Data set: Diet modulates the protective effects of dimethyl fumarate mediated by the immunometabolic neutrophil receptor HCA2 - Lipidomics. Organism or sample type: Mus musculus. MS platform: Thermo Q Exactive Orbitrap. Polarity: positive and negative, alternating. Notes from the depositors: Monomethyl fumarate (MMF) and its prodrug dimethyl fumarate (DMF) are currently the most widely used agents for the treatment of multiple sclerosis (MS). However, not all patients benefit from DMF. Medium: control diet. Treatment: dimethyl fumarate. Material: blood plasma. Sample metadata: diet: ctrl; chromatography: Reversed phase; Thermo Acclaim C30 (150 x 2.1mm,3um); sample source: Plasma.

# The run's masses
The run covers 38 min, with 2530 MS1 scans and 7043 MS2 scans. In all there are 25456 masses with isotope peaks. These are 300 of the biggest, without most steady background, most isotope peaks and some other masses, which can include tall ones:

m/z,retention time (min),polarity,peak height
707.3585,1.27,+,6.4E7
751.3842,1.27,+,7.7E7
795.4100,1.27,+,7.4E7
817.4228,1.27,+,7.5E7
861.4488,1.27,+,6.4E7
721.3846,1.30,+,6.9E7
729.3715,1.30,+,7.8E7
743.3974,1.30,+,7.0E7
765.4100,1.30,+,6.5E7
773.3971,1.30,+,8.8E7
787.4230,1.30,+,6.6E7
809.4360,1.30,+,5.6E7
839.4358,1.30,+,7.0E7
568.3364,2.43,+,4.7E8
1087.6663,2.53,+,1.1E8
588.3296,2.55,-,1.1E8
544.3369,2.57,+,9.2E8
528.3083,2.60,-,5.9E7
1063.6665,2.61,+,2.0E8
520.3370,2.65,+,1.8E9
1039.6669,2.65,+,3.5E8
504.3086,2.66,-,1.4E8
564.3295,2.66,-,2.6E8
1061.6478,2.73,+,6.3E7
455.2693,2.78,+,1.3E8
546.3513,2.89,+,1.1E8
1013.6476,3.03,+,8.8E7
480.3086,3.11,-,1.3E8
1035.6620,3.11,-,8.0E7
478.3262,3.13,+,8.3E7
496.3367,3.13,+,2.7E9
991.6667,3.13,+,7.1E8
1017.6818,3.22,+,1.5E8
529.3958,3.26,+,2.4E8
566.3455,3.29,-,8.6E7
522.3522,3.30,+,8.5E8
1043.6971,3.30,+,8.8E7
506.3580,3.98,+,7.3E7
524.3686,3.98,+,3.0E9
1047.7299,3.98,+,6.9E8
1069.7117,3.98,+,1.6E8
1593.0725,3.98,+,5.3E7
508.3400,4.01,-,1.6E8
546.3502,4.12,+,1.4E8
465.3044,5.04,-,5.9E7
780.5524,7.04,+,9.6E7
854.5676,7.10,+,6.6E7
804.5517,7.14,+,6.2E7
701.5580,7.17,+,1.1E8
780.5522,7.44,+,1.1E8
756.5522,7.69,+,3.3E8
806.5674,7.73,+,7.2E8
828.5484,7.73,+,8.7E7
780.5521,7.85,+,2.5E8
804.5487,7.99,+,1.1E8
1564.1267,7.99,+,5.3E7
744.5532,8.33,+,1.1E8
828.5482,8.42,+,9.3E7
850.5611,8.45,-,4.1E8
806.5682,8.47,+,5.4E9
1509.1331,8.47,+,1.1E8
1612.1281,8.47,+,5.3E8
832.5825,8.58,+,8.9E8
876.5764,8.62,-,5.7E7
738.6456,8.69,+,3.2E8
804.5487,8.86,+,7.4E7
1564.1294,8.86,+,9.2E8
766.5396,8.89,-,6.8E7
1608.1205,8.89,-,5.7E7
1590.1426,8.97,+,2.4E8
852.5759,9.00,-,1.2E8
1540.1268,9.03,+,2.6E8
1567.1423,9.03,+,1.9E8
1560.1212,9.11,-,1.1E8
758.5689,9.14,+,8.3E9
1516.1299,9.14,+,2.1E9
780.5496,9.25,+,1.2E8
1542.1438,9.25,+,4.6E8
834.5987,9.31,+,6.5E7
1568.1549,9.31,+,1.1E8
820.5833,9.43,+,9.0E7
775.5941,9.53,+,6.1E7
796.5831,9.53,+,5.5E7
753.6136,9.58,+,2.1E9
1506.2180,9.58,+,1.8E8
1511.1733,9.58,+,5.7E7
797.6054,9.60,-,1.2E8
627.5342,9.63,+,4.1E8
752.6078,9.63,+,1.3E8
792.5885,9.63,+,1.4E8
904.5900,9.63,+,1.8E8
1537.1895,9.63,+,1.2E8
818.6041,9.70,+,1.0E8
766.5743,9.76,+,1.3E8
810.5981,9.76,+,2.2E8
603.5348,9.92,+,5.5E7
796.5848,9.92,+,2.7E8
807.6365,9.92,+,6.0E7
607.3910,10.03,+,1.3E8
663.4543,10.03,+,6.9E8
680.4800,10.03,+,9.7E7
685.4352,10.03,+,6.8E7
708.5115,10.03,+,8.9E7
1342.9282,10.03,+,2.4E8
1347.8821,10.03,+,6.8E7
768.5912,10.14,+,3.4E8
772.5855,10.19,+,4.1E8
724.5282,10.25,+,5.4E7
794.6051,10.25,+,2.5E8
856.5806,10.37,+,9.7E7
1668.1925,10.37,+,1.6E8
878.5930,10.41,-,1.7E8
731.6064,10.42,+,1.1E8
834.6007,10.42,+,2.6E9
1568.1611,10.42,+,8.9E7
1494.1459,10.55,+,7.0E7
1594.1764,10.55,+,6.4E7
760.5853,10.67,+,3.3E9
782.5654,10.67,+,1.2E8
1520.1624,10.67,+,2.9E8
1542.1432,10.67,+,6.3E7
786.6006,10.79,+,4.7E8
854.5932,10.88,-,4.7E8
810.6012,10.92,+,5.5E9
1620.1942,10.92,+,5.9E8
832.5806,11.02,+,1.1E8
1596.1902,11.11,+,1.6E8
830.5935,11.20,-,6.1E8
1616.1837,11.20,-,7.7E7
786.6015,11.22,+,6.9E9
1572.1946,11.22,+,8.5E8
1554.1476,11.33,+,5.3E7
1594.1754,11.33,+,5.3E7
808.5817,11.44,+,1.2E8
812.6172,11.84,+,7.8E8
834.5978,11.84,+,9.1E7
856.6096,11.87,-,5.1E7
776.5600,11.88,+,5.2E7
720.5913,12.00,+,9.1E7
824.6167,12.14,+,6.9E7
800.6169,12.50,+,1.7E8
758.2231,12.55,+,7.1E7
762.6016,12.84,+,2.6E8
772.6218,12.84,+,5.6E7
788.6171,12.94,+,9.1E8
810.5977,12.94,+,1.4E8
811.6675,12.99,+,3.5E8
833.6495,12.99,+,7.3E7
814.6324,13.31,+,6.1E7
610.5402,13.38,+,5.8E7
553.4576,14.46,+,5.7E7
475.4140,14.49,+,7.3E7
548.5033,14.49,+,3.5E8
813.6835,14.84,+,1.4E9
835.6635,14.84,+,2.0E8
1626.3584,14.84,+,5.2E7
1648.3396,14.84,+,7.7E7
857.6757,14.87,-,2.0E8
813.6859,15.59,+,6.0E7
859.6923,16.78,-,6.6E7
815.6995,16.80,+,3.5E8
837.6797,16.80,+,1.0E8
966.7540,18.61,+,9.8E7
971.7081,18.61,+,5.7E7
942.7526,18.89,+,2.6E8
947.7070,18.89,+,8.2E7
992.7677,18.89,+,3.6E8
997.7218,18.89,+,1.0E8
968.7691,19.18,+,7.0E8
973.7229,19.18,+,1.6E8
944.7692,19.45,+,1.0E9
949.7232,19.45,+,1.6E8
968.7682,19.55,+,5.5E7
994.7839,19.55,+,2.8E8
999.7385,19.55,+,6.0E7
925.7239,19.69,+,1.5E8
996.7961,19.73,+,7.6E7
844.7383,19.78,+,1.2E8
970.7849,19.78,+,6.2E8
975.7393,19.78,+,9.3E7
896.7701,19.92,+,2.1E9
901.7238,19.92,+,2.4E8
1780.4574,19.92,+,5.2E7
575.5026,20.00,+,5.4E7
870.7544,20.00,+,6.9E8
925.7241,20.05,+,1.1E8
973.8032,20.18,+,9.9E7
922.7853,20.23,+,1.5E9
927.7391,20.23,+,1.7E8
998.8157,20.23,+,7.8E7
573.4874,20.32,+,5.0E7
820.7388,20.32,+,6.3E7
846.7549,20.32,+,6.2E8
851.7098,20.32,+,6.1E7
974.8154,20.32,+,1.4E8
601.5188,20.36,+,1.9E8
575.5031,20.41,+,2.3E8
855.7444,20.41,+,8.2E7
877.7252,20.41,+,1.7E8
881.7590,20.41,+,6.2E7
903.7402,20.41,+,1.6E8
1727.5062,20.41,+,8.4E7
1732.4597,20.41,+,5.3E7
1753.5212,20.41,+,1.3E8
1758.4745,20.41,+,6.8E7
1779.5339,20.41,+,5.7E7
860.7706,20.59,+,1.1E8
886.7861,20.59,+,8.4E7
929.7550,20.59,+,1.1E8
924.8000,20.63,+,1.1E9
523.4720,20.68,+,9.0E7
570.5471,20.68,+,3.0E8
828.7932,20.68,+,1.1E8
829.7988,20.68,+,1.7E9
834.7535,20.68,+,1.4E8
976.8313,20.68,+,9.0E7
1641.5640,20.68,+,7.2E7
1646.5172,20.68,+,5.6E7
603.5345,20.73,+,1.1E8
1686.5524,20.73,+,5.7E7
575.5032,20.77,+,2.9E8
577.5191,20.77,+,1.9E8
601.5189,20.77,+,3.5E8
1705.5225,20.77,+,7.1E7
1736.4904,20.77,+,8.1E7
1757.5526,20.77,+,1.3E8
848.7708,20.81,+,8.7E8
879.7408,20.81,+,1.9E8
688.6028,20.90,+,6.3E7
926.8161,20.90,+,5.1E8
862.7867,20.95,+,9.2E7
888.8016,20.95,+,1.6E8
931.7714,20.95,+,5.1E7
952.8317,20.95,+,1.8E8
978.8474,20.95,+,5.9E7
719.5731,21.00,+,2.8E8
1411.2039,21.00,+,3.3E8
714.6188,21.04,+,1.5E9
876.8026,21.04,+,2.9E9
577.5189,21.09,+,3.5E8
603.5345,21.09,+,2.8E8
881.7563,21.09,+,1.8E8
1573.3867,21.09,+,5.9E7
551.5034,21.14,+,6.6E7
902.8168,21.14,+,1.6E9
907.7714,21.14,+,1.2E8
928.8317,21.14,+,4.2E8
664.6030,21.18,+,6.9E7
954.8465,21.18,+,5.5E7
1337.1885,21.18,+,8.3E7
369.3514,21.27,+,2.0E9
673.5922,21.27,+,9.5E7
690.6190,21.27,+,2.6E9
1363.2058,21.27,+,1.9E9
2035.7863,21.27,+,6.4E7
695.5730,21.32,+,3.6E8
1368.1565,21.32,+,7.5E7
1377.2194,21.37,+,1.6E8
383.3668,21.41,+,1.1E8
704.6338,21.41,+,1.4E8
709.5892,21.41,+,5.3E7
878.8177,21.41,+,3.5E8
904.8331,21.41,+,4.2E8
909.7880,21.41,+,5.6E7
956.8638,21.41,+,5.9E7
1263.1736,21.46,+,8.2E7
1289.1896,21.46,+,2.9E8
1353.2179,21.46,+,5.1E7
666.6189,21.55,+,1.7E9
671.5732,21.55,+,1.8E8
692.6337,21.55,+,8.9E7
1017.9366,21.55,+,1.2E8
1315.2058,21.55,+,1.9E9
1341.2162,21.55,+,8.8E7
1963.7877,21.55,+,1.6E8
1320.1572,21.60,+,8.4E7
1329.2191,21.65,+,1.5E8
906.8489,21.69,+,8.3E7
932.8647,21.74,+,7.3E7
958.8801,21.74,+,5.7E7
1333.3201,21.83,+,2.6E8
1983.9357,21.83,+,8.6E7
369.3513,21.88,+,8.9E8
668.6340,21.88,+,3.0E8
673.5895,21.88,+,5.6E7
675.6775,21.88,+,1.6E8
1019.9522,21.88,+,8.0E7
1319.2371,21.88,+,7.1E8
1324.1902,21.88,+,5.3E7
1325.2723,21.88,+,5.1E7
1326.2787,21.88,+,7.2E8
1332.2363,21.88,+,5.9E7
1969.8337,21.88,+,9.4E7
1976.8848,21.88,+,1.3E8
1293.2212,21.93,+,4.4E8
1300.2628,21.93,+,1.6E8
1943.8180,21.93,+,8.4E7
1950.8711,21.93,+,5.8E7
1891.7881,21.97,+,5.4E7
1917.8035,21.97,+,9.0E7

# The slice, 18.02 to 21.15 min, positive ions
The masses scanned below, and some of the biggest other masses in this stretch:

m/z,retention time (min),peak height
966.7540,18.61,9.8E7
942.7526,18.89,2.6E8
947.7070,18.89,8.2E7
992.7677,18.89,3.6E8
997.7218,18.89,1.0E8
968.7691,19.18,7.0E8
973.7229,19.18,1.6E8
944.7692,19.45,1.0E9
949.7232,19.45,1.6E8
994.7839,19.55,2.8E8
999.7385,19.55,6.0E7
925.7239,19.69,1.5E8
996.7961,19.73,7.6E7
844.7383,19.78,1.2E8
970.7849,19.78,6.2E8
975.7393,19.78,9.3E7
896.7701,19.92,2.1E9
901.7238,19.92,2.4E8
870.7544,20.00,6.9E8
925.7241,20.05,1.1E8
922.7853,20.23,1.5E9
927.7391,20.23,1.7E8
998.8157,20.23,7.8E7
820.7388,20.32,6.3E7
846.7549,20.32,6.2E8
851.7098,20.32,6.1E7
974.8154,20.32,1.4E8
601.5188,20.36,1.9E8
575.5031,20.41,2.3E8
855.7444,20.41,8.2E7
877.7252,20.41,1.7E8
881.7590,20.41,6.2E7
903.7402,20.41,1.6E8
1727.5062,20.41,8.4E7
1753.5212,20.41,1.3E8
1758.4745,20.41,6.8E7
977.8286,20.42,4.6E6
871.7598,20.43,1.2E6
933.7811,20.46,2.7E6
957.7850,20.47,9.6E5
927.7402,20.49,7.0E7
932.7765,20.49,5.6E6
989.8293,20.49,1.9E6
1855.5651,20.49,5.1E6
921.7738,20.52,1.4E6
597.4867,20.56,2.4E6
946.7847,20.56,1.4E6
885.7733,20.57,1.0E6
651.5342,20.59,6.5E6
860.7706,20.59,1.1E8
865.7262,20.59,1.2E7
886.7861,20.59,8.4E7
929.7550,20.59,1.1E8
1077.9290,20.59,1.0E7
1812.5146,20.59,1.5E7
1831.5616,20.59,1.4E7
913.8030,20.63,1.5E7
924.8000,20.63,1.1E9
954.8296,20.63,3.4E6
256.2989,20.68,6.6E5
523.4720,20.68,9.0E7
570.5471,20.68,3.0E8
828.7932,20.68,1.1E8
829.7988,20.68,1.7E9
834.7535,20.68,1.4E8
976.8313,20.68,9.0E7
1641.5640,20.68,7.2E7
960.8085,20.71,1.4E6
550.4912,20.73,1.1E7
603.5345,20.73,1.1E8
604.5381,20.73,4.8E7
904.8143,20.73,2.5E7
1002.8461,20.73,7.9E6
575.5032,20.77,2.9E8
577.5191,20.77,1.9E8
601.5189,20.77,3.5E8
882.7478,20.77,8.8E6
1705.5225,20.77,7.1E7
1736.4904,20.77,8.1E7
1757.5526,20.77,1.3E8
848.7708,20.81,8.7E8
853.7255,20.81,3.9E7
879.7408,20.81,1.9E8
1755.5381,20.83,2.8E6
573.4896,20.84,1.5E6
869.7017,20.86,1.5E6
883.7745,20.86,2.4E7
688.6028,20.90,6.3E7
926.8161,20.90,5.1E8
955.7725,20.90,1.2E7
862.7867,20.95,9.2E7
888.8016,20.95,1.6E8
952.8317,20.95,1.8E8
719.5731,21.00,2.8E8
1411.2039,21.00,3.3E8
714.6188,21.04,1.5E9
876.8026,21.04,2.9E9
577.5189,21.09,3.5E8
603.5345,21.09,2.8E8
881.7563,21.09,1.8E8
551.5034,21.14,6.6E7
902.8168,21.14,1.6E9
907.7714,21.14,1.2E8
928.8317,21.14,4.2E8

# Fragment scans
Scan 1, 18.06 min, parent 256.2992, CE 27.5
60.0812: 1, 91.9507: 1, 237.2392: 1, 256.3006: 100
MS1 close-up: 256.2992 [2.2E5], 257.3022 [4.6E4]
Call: The ion is C17H38N+.

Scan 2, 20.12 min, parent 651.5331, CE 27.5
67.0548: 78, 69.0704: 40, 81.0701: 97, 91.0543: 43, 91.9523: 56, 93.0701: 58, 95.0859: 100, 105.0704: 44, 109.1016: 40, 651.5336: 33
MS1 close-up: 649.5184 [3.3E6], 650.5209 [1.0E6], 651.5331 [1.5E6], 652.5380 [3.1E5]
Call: Tentative composition C43H71O4+.
Assigned peaks:
- 651.5336: C43H71O4+ (precursor)
- 109.1016: C8H13+
- 105.0704: C8H9+
- 95.0859: C7H11+
- 93.0701: C7H9+
- 91.0543: C7H7+
- 81.0701: C6H9+
- 69.0704: C5H9+
- 67.0548: C5H7+

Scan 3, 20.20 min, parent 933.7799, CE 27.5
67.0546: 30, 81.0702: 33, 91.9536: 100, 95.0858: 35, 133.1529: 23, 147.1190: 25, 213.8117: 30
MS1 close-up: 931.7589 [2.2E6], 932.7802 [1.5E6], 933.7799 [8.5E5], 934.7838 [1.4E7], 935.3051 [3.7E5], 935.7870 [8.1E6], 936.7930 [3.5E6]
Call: Tentative composition C60H102NO6+. What was isolated is the M+1 isotope of that ion.

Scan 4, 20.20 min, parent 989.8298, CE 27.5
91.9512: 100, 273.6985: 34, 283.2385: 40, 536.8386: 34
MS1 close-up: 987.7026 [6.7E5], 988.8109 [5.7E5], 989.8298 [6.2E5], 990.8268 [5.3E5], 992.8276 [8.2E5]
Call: The ion is C63H109N2O6+. This ion alone may not settle the call. Some main peaks are unassigned, so the spectrum may be mixed.

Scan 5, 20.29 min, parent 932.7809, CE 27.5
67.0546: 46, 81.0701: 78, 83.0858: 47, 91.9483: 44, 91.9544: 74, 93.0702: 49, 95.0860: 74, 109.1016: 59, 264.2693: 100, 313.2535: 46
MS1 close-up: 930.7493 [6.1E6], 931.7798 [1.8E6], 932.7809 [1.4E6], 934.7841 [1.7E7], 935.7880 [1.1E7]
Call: By mass alone: 109.1016 C8H13+, 95.0860 C7H11+, 93.0702 C7H9+, 83.0858 C6H11+, 81.0701 C6H9+, 67.0546 C5H7+.

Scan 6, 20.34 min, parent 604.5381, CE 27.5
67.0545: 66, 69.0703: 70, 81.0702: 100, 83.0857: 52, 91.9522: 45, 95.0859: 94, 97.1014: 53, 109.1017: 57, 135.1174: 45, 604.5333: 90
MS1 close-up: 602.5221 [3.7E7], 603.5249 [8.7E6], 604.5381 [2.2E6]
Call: Tentative composition C39H71O4+.

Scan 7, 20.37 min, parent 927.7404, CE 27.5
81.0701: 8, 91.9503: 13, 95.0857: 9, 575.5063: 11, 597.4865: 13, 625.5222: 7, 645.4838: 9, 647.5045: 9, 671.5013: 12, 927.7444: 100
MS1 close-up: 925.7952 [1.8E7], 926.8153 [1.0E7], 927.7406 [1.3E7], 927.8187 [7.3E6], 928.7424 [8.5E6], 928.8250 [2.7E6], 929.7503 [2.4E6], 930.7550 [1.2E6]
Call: The ion is C59H100NaO6+. Estimated probability 0.94. Class: Glycerolipids.
Assigned peaks:
- 927.7444: C59H100NaO6+ (precursor)
- 671.5013: C43H68NaO4+
- 645.4838: C41H66NaO4+
- 95.0857: C7H11+
- 81.0701: C6H9+

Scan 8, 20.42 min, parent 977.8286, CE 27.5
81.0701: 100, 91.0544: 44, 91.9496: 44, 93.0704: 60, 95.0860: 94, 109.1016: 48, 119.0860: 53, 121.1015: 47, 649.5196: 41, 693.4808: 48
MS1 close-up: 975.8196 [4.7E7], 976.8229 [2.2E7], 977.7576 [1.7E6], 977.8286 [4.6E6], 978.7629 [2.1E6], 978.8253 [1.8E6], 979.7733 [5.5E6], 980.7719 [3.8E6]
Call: Tentative composition C62H109N2O6+. This ion alone may not settle the call. Estimated probability 0.70.
Assigned peaks:
- 121.1015: C9H13+
- 119.0860: C9H11+
- 109.1016: C8H13+
- 95.0860: C7H11+
- 93.0704: C7H9+
- 91.0544: C7H7+
- 81.0701: C6H9+

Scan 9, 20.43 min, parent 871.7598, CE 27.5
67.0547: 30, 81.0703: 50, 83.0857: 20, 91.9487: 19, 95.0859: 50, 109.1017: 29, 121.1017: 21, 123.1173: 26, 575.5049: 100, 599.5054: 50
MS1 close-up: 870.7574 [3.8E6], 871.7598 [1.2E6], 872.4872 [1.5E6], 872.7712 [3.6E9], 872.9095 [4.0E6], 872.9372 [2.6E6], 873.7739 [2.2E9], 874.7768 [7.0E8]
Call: Tentative composition C55H100NO6+. The spectrum may be mixed.

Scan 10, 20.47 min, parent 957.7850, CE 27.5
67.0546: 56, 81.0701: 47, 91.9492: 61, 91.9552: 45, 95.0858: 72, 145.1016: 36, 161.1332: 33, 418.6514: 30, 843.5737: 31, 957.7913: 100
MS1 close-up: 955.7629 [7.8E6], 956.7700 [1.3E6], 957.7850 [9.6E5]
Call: Tentative composition C63H105O6+.
Assigned peaks:
- 957.7913: C63H105O6+ (precursor)
- 161.1332: C12H17+
- 145.1016: C11H13+
- 95.0858: C7H11+
- 81.0701: C6H9+
- 67.0546: C5H7+

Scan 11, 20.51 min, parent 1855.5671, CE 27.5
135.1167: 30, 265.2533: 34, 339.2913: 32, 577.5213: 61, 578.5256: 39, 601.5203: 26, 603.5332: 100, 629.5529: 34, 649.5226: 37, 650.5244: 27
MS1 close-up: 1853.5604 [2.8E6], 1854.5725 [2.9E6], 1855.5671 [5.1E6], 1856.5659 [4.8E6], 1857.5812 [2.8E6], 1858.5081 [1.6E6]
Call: The ion is C120H208NO12+. This ion alone may not settle the call. Some main peaks are unassigned, so the spectrum may be mixed.

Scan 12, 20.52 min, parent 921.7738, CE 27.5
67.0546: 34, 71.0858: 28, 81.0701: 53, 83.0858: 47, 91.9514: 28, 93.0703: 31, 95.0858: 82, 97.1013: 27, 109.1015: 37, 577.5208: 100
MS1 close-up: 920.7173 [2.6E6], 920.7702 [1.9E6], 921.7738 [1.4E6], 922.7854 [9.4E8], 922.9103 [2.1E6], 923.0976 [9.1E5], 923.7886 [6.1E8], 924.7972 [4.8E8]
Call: Tentative composition C59H102NO6+.

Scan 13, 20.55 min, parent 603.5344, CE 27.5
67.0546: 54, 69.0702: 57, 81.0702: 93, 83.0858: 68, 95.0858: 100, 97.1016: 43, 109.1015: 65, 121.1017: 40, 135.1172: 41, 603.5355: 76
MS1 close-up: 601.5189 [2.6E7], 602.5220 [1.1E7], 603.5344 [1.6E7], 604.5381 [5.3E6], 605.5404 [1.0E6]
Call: Tentative composition C39H71O4+. Estimated probability 0.81.
Assigned peaks:
- 603.5355: C39H71O4+ (precursor)
- 135.1172: C10H15+
- 121.1017: C9H13+
- 109.1015: C8H13+
- 97.1016: C7H13+
- 95.0858: C7H11+
- 83.0858: C6H11+
- 81.0702: C6H9+
- 69.0702: C5H9+
- 67.0546: C5H7+

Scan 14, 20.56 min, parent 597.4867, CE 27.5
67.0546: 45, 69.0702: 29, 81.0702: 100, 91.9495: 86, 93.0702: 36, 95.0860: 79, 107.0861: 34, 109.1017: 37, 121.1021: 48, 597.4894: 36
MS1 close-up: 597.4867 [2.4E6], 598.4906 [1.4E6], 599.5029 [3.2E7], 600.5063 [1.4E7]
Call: By mass alone: 121.1021 C9H13+, 109.1017 C8H13+, 107.0861 C8H11+, 95.0860 C7H11+, 93.0702 C7H9+, 81.0702 C6H9+, 69.0702 C5H9+, 67.0546 C5H7+.

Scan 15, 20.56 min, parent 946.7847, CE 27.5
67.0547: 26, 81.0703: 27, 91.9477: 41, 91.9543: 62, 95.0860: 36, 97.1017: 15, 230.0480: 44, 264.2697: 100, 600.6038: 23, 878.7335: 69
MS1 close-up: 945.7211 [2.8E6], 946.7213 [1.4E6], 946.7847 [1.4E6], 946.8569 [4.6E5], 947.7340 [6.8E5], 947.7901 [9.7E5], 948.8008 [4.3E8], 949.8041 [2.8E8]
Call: Tentative composition C61H104NO6+. Estimated probability 0.62. The spectrum may be mixed.
Assigned peaks:
- 878.7335: C57H98O6+•
- 264.2697: C18H34N+
- 97.1017: C7H13+
- 95.0860: C7H11+
- 81.0703: C6H9+
- 67.0547: C5H7+

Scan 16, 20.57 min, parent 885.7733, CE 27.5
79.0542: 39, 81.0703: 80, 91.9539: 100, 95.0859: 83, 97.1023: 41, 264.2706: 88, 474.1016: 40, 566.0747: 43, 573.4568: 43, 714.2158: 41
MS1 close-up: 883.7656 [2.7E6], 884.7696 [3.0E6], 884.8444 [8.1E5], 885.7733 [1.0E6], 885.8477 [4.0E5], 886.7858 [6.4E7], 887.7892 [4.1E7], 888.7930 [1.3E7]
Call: Tentative composition C56H102NO6+. What was isolated is the M+1 isotope of that ion. Estimated probability 0.77.

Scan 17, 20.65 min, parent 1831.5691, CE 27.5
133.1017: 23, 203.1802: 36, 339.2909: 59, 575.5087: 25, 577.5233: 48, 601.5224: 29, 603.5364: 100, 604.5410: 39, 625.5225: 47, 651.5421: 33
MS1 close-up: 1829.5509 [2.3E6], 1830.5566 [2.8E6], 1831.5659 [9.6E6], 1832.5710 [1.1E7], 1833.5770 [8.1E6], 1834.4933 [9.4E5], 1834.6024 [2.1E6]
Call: The ion is C118H208NO12+. This ion alone may not settle the call. Some main peaks are unassigned, so the spectrum may be mixed.

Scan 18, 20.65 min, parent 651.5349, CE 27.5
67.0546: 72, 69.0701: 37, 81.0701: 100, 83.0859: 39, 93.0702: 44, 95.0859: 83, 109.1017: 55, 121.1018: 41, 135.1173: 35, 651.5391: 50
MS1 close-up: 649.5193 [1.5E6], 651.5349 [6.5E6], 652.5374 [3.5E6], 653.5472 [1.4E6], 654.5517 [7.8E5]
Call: By mass alone: 135.1173 C10H15+, 121.1018 C9H13+, 109.1017 C8H13+, 95.0859 C7H11+, 93.0702 C7H9+, 83.0859 C6H11+, 81.0701 C6H9+, 69.0701 C5H9+, 67.0546 C5H7+. Candidate ion formulas, none certain: C43H71O4+, score 0.49.

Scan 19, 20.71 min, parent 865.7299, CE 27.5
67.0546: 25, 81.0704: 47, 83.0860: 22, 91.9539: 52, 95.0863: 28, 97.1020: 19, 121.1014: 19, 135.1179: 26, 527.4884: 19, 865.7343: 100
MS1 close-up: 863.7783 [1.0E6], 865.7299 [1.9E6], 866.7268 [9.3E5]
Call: The ion is C54H98NaO6+. Estimated probability 0.93. Class: Glycerolipids. This scan alone may not settle the call.
Assigned peaks:
- 865.7343: C54H98NaO6+ (precursor)
- 135.1179: C10H15+
- 121.1014: C9H13+
- 97.1020: C7H13+
- 95.0863: C7H11+
- 83.0860: C6H11+
- 81.0704: C6H9+
- 67.0546: C5H7+

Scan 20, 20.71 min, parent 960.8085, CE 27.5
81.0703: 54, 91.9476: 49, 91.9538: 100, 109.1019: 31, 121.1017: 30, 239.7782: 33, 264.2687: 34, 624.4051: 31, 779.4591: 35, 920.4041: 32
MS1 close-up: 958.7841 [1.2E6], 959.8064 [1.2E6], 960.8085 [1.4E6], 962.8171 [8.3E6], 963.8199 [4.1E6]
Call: By mass alone: 121.1017 C9H13+, 109.1019 C8H13+, 81.0703 C6H9+.

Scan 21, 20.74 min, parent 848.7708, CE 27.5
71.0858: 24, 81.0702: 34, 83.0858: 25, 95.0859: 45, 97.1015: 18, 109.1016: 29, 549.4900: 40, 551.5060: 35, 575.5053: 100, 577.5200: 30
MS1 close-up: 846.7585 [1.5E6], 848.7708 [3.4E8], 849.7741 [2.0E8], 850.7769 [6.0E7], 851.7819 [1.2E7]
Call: Level 3: TG 50:2 | C53H98O6 | [M+NH4]+.
Assigned peaks:
- 577.5200: C37H69O4+
- 575.5053: C37H67O4+
- 551.5060: C35H67O4+
- 549.4900: C35H65O4+
- 109.1016: C8H13+
- 97.1015: C7H13+
- 95.0859: C7H11+
- 83.0858: C6H11+
- 81.0702: C6H9+
- 71.0858: C5H11+

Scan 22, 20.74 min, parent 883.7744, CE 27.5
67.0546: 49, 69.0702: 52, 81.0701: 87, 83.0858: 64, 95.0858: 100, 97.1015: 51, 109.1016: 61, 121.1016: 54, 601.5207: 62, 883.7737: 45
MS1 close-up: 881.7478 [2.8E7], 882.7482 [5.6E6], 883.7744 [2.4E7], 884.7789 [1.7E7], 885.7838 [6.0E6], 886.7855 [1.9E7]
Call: C57H103O6+; most likely C57H102O6 as [M+H]+. No structure assigned. Estimated probability 0.90. Class: Glycerolipids. This scan alone may not settle the call.
Assigned peaks:
- 883.7737: C57H103O6+ (precursor)
- 601.5207: C39H69O4+
- 121.1016: C9H13+
- 109.1016: C8H13+
- 97.1015: C7H13+
- 95.0858: C7H11+
- 83.0858: C6H11+
- 81.0701: C6H9+
- 69.0702: C5H9+
- 67.0546: C5H7+

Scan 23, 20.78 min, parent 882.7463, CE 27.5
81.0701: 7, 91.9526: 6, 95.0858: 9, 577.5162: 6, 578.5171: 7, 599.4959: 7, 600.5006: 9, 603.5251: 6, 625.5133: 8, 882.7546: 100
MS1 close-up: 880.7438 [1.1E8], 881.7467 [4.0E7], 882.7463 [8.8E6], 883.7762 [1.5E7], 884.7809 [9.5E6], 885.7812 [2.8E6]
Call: Tentative composition C54H101NNaO6+. This ion alone may not settle the call. Estimated probability 0.59.
Assigned peaks:
- 882.7546: C54H101NNaO6+ (precursor)
- 577.5162: C35H70NaO4+
- 95.0858: C7H11+
- 81.0701: C6H9+

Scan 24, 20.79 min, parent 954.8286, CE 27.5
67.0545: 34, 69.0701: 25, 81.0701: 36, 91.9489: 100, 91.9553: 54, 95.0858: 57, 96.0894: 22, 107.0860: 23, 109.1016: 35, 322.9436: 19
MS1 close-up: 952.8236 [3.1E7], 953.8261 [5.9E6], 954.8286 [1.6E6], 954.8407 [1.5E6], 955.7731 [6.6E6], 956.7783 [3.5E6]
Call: By mass alone: 109.1016 C8H13+, 107.0860 C8H11+, 95.0858 C7H11+, 81.0701 C6H9+, 69.0701 C5H9+, 67.0545 C5H7+.

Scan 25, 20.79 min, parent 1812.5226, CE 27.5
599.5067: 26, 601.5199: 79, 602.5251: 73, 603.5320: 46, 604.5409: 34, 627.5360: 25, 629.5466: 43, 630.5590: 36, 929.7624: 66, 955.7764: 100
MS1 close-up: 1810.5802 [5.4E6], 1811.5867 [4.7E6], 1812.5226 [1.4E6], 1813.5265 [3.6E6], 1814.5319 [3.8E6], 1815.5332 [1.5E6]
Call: The ion is C116H204NaO12+. This ion alone may not settle the call. Some main peaks are unassigned, so the spectrum may be mixed.

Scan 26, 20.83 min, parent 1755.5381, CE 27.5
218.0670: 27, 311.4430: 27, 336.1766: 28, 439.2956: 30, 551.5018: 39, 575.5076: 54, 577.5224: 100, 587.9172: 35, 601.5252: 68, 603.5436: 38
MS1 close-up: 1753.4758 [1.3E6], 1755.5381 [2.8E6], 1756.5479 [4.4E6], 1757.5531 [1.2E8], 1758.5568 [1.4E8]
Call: The ion is C112H204NO12+. This ion alone may not settle the call. Some main peaks are unassigned, so the spectrum may be mixed.

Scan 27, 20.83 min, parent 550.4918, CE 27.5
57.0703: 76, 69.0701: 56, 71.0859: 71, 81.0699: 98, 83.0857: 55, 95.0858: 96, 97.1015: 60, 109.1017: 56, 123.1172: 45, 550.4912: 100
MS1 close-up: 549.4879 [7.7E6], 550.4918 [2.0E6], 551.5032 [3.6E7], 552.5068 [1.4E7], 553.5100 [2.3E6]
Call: Tentative composition C35H65O4+.

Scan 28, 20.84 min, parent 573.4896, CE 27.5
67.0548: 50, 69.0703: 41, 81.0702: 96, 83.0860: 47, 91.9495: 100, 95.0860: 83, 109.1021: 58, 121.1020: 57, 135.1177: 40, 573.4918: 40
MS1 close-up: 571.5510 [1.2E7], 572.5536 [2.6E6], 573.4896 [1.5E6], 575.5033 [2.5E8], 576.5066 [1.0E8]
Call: By mass alone: 135.1177 C10H15+, 121.1020 C9H13+, 109.1021 C8H13+, 95.0860 C7H11+, 83.0860 C6H11+, 81.0702 C6H9+, 69.0703 C5H9+, 67.0548 C5H7+.

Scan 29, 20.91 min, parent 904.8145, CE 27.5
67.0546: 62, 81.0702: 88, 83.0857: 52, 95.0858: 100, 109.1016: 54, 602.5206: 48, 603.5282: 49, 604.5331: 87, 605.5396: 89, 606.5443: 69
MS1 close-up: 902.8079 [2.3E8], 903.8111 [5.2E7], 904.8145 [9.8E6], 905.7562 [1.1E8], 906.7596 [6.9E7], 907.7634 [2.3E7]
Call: By mass alone: 109.1016 C8H13+, 95.0858 C7H11+, 83.0857 C6H11+, 81.0702 C6H9+, 67.0546 C5H7+.

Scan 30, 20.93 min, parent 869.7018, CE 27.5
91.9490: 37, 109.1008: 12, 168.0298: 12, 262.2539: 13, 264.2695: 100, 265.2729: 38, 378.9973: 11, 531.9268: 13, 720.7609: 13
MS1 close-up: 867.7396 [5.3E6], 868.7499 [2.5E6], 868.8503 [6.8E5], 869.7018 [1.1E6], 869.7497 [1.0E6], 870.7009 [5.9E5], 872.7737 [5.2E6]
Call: Appears at about the same time as scan 21, and the two masses fit one molecule, C53H98O6, as [M+NH4]+ there and [M+K]+ here. The ion is then C53H98KO6+.

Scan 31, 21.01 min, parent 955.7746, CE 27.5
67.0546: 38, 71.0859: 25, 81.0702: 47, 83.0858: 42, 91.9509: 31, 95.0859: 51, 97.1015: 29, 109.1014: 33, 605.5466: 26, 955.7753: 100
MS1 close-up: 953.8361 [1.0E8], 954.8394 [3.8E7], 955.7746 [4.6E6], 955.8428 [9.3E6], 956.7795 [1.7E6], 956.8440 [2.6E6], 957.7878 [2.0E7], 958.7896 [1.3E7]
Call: Tentative composition C61H104NaO6+. The spectrum may be mixed.
Assigned peaks:
- 955.7753: C61H104NaO6+ (precursor)
- 605.5466: C37H74NaO4+
- 109.1014: C8H13+
- 97.1015: C7H13+
- 95.0859: C7H11+
- 83.0858: C6H11+
- 81.0702: C6H9+
- 71.0859: C5H11+
- 67.0546: C5H7+

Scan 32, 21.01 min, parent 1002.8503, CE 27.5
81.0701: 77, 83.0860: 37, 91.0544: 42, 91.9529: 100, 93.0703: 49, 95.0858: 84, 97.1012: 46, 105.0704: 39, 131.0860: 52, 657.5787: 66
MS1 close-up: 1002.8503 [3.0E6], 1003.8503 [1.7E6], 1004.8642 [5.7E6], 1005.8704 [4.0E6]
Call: Tentative composition C65H112NO6+. Estimated probability 0.88. Class: Glycerolipids.
Assigned peaks:
- 131.0860: C10H11+
- 105.0704: C8H9+
- 97.1012: C7H13+
- 95.0858: C7H11+
- 93.0703: C7H9+
- 91.0544: C7H7+
- 83.0860: C6H11+
- 81.0701: C6H9+

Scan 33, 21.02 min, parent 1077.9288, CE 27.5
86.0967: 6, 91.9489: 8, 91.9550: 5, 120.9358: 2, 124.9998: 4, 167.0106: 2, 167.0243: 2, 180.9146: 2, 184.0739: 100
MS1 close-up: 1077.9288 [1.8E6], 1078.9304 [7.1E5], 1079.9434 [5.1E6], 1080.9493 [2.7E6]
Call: Tentative composition C65H126N2O7P+. Estimated probability 0.64.
Assigned peaks:
- 184.0739: C5H15NO4P+
- 124.9998: C2H6O4P+
- 86.0967: C5H12N+

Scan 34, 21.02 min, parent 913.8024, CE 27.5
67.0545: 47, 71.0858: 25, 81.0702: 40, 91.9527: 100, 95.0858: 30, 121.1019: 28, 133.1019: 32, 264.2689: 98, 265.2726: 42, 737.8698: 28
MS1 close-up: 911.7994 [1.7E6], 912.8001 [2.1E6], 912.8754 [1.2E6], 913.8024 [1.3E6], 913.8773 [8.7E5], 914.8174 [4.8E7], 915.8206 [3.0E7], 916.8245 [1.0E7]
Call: The ion is C58H106NO6+. Estimated probability 0.94. Class: Glycerolipids. What was isolated is the M+1 isotope of that ion.

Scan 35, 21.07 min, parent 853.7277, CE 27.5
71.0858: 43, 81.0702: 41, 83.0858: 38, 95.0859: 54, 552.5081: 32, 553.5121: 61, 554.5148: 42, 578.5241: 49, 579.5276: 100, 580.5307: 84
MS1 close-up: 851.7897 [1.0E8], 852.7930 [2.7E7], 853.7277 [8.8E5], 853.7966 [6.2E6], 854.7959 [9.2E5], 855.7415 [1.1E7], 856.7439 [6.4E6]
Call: This mass peaks at the same time as that of scan 21, and the two masses fit one molecule, C53H98O6, as [M+NH4]+ there and [M+Na]+ here. The ion is then C53H98NaO6+.

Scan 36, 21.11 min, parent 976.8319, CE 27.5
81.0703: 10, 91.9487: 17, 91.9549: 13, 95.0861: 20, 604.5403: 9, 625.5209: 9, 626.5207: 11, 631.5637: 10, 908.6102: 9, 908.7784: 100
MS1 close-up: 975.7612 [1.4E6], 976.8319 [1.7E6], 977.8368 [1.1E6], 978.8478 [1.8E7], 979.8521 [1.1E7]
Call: Tentative composition C63H110NO6+. Estimated probability 0.51.
Assigned peaks:
- 908.7784: C58H102NO6+ (C5H8 lost)
- 631.5637: C41H75O4+
- 626.5207: C40H68NO4+
- 625.5209: C41H69O4+
- 95.0861: C7H11+
- 81.0703: C6H9+

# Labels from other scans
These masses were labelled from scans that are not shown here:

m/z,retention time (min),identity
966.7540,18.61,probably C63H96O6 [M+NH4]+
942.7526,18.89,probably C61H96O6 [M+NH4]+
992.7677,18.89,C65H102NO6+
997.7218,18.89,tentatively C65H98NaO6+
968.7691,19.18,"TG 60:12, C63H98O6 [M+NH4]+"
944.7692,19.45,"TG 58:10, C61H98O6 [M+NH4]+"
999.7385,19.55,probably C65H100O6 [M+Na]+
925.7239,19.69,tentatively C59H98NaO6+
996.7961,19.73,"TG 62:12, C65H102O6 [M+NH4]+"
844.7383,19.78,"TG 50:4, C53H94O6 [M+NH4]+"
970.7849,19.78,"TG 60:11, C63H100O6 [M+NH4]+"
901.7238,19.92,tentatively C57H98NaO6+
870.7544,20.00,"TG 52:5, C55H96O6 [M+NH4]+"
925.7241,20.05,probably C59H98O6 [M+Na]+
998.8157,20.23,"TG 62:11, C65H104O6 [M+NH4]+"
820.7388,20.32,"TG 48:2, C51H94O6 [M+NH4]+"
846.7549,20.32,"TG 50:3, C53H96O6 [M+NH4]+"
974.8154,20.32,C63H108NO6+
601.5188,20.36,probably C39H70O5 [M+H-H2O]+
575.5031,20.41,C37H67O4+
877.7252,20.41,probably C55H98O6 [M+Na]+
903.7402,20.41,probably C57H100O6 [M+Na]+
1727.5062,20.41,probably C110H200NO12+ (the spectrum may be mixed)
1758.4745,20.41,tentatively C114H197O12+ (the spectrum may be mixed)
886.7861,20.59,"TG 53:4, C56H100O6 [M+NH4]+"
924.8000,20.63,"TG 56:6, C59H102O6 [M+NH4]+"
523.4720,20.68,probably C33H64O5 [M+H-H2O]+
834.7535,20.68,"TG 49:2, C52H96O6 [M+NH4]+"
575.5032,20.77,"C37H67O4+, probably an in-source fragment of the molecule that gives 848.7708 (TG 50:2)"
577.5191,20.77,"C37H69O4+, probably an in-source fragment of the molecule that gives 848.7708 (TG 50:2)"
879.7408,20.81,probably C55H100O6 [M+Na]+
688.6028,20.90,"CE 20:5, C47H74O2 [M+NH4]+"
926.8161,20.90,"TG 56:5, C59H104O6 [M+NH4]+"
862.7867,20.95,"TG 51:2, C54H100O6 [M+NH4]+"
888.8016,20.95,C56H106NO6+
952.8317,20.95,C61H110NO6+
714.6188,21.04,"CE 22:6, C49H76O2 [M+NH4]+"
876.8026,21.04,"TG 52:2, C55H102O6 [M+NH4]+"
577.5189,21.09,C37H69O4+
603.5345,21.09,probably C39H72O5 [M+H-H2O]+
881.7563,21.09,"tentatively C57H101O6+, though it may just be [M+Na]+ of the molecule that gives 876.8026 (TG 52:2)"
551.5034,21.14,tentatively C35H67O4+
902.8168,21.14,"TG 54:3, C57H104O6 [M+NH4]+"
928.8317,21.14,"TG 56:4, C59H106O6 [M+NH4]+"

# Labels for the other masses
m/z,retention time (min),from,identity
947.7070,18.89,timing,probably [M+Na]+ of the molecule that gives 942.7526 (C61H96O6)
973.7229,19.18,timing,probably [M+Na]+ of the molecule that gives 968.7691 (TG 60:12)
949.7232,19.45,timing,probably [M+Na]+ of the molecule that gives 944.7692 (TG 58:10)
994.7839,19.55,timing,probably [M+NH4]+ of the molecule that gives 999.7385 (C65H100O6)
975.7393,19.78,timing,probably [M+Na]+ of the molecule that gives 970.7849 (TG 60:11)
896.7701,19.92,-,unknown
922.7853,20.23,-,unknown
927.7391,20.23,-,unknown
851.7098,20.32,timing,probably [M+Na]+ of the molecule that gives 846.7549 (TG 50:3)
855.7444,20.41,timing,probably [M+H]+ of the molecule that gives 877.7252 (C55H98O6)
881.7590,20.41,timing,probably [M+H]+ of the molecule that gives 903.7402 (C57H100O6)
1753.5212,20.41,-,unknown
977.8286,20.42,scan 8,tentatively C62H109N2O6+
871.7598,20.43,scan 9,perhaps an isotope peak of C55H100NO6+
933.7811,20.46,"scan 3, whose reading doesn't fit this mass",unknown
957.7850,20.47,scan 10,tentatively C63H105O6+
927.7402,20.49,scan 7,C59H100NaO6+
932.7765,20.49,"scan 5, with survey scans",probably an isotope peak of 929.7550
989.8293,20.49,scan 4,probably C63H109N2O6+ (the spectrum may be mixed)
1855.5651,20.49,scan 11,probably C120H208NO12+ (the spectrum may be mixed)
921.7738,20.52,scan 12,perhaps an isotope peak of C59H102NO6+
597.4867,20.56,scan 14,unknown
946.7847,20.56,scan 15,tentatively C61H104NO6+ (the spectrum may be mixed)
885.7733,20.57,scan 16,perhaps an isotope peak of C56H102NO6+
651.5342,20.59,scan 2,tentatively C43H71O4+
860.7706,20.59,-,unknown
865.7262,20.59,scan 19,probably C54H98NaO6+
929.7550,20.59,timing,probably [M+Na]+ of the molecule that gives 924.8000 (TG 56:6)
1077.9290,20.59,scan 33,tentatively C65H126N2O7P+
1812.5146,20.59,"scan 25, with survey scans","probably an isotope peak of 1811.5092, and not the ion that its scan alone suggests"
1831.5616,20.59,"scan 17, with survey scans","probably an isotope peak of 1830.5558, and not the ion that its scan alone suggests"
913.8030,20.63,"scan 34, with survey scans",probably an isotope peak of 912.8005
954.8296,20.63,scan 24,unknown
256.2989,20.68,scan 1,probably C17H38N+
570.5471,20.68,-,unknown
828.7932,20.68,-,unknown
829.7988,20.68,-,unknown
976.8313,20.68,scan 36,tentatively C63H110NO6+
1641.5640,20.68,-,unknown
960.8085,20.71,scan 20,unknown
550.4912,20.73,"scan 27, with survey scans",probably an isotope peak of 549.4877
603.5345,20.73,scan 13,tentatively C39H71O4+
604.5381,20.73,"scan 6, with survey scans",probably an isotope peak of 603.5345
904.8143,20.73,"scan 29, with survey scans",probably an isotope peak of 900.8011
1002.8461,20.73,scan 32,tentatively C65H112NO6+
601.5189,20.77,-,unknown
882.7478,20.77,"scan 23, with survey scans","probably an isotope peak of 879.7408, and not the ion that its scan alone suggests"
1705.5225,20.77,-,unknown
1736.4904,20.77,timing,probably [2M+Na]+ of the molecule that gives 879.7408 (C55H100O6)
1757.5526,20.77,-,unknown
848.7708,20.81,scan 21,"TG 50:2, C53H98O6 [M+NH4]+"
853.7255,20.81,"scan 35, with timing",probably [M+Na]+ of the molecule that gives 848.7708 (TG 50:2)
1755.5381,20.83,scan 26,probably C112H204NO12+ (the spectrum may be mixed)
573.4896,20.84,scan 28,unknown
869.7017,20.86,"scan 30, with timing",probably [M+K]+ of the molecule that gives 848.7708 (TG 50:2)
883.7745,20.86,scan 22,probably C57H102O6 [M+H]+
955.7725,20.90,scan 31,tentatively C61H104NaO6+ (the spectrum may be mixed)
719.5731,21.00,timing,probably [M+Na]+ of the molecule that gives 714.6188 (CE 22:6)
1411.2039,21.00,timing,probably [2M+NH4]+ of the molecule that gives 714.6188 (CE 22:6)
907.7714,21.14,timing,probably [M+Na]+ of the molecule that gives 902.8168 (TG 54:3)

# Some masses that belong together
- At 18.89 min, 2 masses probably come from one molecule, C61H96O6: 942.7526 [M+NH4]+ and 947.7070 [M+Na]+.
- At 19.18 min, 2 masses probably come from one molecule, TG 60:12 (C63H98O6): 968.7691 [M+NH4]+ and 973.7229 [M+Na]+.
- At 19.45 min, 2 masses probably come from one molecule, TG 58:10 (C61H98O6): 944.7692 [M+NH4]+ and 949.7232 [M+Na]+.
- At 19.55 min, 2 masses probably come from one molecule, C65H100O6: 999.7385 [M+Na]+ and 994.7839 [M+NH4]+.
- At 19.78 min, 2 masses probably come from one molecule, TG 60:11 (C63H100O6): 970.7849 [M+NH4]+ and 975.7393 [M+Na]+.
- At 20.32 min, 2 masses probably come from one molecule, TG 50:3 (C53H96O6): 846.7549 [M+NH4]+ and 851.7098 [M+Na]+.
- At 20.41 min, 2 masses probably come from one molecule, C55H98O6: 877.7252 [M+Na]+ and 855.7444 [M+H]+.
- At 20.41 min, 2 masses probably come from one molecule, C57H100O6: 903.7402 [M+Na]+ and 881.7590 [M+H]+.
- At 20.63 min, 2 masses probably come from one molecule, TG 56:6 (C59H102O6): 924.8000 [M+NH4]+ and 929.7550 [M+Na]+.
- At 20.81 min, 5 masses probably come from one molecule, TG 50:2 (C53H98O6): 848.7708 [M+NH4]+, 853.7255 [M+Na]+, 869.7017 [M+K]+, 575.5032 fragment and 577.5191 fragment.
- At 20.81 min, 2 masses probably come from one molecule, C55H100O6: 879.7408 [M+Na]+ and 1736.4904 [2M+Na]+.
- At 21.04 min, 3 masses probably come from one molecule, CE 22:6 (C49H76O2): 714.6188 [M+NH4]+, 719.5731 [M+Na]+ and 1411.2039 [2M+NH4]+.
- At 21.14 min, 2 masses probably come from one molecule, TG 54:3 (C57H104O6): 902.8168 [M+NH4]+ and 907.7714 [M+Na]+.